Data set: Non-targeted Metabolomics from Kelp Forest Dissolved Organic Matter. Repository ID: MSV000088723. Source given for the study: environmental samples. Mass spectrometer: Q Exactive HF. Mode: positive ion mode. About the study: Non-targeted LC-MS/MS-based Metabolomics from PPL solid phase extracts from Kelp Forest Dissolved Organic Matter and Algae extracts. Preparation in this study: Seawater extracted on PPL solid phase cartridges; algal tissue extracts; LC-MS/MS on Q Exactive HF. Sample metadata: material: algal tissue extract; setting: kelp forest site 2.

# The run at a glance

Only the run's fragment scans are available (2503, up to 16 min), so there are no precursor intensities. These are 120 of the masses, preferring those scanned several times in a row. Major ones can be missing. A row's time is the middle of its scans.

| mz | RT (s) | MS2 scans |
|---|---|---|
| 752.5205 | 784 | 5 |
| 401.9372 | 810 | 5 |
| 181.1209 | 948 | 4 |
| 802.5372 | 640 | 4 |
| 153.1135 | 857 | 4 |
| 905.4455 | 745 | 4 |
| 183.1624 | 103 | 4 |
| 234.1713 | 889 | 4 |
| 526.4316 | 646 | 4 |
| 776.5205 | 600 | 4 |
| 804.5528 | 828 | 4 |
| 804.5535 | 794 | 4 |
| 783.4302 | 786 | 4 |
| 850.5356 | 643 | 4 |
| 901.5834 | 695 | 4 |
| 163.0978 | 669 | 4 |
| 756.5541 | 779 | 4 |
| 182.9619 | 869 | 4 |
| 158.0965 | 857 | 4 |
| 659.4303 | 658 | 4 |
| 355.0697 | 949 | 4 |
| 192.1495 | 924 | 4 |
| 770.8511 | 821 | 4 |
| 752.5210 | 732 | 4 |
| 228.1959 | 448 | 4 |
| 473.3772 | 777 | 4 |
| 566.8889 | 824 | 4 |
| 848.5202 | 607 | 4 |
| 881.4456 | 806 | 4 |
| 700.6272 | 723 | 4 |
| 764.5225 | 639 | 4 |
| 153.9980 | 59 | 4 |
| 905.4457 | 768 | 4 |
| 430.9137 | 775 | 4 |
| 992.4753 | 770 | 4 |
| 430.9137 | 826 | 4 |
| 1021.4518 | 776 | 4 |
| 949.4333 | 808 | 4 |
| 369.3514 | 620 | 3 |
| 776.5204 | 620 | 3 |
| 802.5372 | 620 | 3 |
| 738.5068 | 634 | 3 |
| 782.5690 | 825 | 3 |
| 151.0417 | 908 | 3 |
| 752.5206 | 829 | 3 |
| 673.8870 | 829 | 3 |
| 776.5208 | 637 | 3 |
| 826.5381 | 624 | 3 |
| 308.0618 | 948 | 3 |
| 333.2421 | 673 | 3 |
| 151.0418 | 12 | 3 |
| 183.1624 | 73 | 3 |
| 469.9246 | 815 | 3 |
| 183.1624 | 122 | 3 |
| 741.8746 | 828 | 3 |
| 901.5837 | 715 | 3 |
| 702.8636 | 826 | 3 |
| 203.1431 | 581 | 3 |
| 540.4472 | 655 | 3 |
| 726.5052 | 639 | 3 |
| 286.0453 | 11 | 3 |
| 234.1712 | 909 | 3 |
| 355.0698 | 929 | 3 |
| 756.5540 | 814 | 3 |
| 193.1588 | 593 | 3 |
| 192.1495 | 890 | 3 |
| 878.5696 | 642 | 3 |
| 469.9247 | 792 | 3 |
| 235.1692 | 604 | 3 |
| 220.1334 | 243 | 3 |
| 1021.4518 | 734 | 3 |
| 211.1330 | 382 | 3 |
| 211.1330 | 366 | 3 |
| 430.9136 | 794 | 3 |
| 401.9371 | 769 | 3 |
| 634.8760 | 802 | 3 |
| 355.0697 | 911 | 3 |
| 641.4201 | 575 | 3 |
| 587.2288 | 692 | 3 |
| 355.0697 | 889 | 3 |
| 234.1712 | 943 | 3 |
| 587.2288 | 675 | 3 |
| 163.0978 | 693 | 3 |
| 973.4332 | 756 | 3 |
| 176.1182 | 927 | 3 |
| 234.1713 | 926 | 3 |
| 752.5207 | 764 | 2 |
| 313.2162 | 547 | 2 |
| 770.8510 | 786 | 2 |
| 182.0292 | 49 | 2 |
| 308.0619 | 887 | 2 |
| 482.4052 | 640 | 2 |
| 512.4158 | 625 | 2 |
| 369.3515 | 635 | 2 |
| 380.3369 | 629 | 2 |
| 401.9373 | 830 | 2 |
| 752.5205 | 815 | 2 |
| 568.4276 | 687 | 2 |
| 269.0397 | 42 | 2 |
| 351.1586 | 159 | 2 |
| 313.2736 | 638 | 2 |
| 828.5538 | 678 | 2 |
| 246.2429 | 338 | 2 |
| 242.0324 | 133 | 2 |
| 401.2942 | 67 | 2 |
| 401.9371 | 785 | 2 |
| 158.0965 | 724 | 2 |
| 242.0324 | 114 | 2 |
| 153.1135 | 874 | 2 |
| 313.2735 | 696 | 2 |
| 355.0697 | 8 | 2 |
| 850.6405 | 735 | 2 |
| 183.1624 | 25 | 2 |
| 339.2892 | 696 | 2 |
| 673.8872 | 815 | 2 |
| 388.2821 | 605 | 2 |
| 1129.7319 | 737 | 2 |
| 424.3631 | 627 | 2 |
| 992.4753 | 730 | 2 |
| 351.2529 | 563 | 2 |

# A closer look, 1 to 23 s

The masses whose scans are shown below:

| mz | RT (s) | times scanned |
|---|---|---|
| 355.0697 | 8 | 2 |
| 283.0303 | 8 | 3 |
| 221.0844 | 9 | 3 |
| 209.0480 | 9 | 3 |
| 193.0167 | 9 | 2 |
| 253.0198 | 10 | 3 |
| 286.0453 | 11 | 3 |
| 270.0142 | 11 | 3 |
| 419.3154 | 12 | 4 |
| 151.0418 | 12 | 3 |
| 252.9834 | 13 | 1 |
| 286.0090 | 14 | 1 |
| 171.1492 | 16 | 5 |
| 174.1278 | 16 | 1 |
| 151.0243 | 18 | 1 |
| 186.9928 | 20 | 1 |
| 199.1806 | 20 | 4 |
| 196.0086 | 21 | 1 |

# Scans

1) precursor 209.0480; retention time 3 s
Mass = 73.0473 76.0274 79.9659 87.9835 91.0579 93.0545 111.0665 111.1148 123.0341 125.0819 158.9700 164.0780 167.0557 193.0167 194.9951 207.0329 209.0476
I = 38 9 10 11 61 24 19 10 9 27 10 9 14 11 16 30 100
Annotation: Reads as metal adduct ion.

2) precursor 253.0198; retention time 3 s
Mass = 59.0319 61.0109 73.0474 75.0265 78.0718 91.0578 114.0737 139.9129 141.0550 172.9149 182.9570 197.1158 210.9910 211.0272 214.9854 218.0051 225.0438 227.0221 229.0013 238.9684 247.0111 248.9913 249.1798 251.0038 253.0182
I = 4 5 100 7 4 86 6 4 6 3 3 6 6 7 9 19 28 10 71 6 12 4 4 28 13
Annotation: Reads as iron adduct ion (FeC7H17O4S+).

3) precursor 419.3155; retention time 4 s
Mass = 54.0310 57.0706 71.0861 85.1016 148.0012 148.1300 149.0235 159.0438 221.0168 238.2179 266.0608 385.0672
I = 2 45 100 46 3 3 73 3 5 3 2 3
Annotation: Ion C26H43O4+, likely [M+H]+ of C26H42O4; structure open.
Peak assignments:
  m/z 57.0706 C4H9+
  m/z 71.0861 C5H11+
  m/z 85.1016 C6H13+
  m/z 149.0235 C8H5O3+

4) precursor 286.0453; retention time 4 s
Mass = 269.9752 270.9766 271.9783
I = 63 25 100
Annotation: Reads as inorganic or metal-containing ion. A better scan would help confirm this.

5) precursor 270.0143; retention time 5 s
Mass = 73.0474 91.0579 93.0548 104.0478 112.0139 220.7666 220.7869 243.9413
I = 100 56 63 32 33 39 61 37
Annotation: Reads as siloxane background ion. A better scan would help confirm this.

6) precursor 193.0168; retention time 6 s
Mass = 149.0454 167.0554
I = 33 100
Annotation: Reads as siloxane background ion. A better scan would help confirm this.

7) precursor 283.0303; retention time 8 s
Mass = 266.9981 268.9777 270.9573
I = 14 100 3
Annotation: Reads as inorganic or metal-containing ion.

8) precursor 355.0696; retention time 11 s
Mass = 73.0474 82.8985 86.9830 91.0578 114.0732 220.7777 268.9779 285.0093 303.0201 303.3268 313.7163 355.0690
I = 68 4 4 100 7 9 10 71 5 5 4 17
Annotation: Reads as siloxane background ion.

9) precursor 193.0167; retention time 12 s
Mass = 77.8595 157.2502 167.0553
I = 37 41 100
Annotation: Reads as siloxane background ion. A better scan would help confirm this.

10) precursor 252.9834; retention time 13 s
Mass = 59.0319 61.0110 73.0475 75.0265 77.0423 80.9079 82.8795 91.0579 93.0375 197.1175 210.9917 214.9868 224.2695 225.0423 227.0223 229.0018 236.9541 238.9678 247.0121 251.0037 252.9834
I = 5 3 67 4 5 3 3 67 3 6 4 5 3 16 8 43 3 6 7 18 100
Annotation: Reads as metal adduct ion.

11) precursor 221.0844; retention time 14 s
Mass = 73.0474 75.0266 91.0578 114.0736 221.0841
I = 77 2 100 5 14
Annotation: Reads as metal adduct ion.

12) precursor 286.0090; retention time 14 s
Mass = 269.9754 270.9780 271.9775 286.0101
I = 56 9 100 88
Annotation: Reads as inorganic or metal-containing ion. A better scan would help confirm this.

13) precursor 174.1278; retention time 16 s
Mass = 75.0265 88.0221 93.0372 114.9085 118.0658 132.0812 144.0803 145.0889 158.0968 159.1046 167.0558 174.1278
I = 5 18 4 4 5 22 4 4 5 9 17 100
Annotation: Tentatively 2,2,4-Trimethyl-1,2-dihydroquinoline, CC1=CC(C)(C)Nc2ccccc21 or a related isomer (C12H15N, [M+H]+).
Ranked candidates for C12H15N [M+H]+:
  2,2,4-Trimethyl-1,2-dihydroquinoline, CC1=CC(C)(C)Nc2ccccc21 (41%)
  none of these (59%)
Peak assignments:
  m/z 118.0658 C8H8N+ (C4H8 lost)
  m/z 132.0812 C9H10N+ (C3H6 lost)
  m/z 144.0803 C10H10N+ (C2H6 lost)
  m/z 145.0889 C10H11N+•
  m/z 158.0968 C11H12N+ (CH4 lost)
  m/z 159.1046 C11H13N+•
  m/z 174.1278 precursor

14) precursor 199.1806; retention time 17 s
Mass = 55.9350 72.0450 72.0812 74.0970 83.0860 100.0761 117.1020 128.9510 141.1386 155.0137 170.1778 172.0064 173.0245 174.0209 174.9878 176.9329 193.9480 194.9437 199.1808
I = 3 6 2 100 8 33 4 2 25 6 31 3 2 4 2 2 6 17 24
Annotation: Ion C11H23N2O+, likely [M+H]+ of C11H22N2O; structure open.
Ranked candidates for C11H22N2O [M+H]+:
  3-cyclohexyl-1,1-diethylurea, CCN(CC)C(=O)NC1CCCCC1 (36%)
  none of these (64%)
Peak assignments:
  m/z 72.0450 C3H6NO+
  m/z 74.0970 C4H12N+
  m/z 83.0860 C6H11+
  m/z 100.0761 C5H10NO+ (C6H13N lost)
  m/z 141.1386 C8H17N2+ (C3H6O lost)
  m/z 199.1808 precursor

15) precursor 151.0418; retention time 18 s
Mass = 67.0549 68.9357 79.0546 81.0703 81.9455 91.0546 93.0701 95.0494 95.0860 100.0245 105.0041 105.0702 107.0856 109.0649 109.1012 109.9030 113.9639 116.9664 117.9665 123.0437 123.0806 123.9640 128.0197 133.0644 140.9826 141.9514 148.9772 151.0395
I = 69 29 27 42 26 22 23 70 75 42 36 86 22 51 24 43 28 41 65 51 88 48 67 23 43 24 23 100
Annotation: Ion formula probably C8H7O3+. Much of the strong signal is not assigned to this ion.

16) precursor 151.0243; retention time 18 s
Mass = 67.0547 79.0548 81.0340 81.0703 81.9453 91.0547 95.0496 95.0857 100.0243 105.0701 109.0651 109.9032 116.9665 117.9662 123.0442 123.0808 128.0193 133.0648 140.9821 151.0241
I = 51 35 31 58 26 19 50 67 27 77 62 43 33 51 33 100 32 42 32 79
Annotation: Small ions: 81.0340 C5H5O+. No confident formula. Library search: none.

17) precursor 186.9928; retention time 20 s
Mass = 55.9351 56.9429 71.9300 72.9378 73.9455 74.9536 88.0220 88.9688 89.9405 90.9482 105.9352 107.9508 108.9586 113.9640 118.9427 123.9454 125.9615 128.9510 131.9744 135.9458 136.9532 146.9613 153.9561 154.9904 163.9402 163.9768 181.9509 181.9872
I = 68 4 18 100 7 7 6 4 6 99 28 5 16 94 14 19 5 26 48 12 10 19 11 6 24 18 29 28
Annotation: Reads as inorganic or metal-containing ion.

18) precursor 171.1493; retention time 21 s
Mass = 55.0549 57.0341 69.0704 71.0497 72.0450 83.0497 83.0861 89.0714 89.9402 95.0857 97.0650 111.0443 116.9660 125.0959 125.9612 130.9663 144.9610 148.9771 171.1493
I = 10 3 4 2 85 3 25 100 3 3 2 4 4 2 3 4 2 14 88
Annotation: Ion C9H19N2O+, likely [M+H]+ of C9H18N2O; structure open.
Ranked candidates for C9H18N2O [M+H]+:
  3-Cyclohexyl-1,1-dimethylurea, CN(C)C(=O)NC1CCCCC1 (14%)
  none of these (86%)
Peak assignments:
  m/z 55.0549 C4H7+
  m/z 72.0450 C3H6NO+ (C6H13N lost)
  m/z 83.0861 C6H11+ (C3H8N2O lost)
  m/z 89.0714 C3H9N2O+ (C6H10 lost)
  m/z 171.1493 precursor

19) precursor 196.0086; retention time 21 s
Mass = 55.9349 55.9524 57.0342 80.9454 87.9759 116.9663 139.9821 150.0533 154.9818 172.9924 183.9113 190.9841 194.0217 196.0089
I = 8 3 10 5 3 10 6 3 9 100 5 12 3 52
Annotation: Reads as inorganic or metal-containing ion.

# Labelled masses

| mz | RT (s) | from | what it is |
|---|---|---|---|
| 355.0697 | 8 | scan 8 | probably a siloxane background ion |
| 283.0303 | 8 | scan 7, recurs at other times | probably an inorganic or metal-containing ion (perhaps background, or a peak's tail) |
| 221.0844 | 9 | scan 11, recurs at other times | probably a metal adduct ion (perhaps background, or a peak's tail) |
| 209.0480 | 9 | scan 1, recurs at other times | probably a metal adduct ion (perhaps background, or a peak's tail) |
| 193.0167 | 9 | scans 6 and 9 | probably a siloxane background ion |
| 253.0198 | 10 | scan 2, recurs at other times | probably an iron adduct ion (perhaps background, or a peak's tail) |
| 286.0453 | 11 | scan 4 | probably an inorganic or metal-containing ion |
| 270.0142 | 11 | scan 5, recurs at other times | probably a siloxane background ion (perhaps background, or a peak's tail) |
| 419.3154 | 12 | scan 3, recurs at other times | probably C26H42O4 [M+H]+ (perhaps background, or a peak's tail) |
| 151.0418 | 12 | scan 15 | tentatively C8H7O3+ (the spectrum may be mixed) |
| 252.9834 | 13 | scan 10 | probably a metal adduct ion |
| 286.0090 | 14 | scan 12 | probably an inorganic or metal-containing ion |
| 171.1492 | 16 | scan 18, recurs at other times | probably C9H18N2O [M+H]+ (perhaps background, or a peak's tail) |
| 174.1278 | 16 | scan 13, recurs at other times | tentatively 2,2,4-Trimethyl-1,2-dihydroquinoline or an isomer, C12H15N [M+H]+, usually a lab contaminant (perhaps background, or a peak's tail) |
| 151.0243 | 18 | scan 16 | unlabelled |
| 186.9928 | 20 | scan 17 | probably an inorganic or metal-containing ion |
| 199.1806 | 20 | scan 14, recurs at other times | probably C11H22N2O [M+H]+ (perhaps background, or a peak's tail) |
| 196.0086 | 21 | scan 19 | probably an inorganic or metal-containing ion |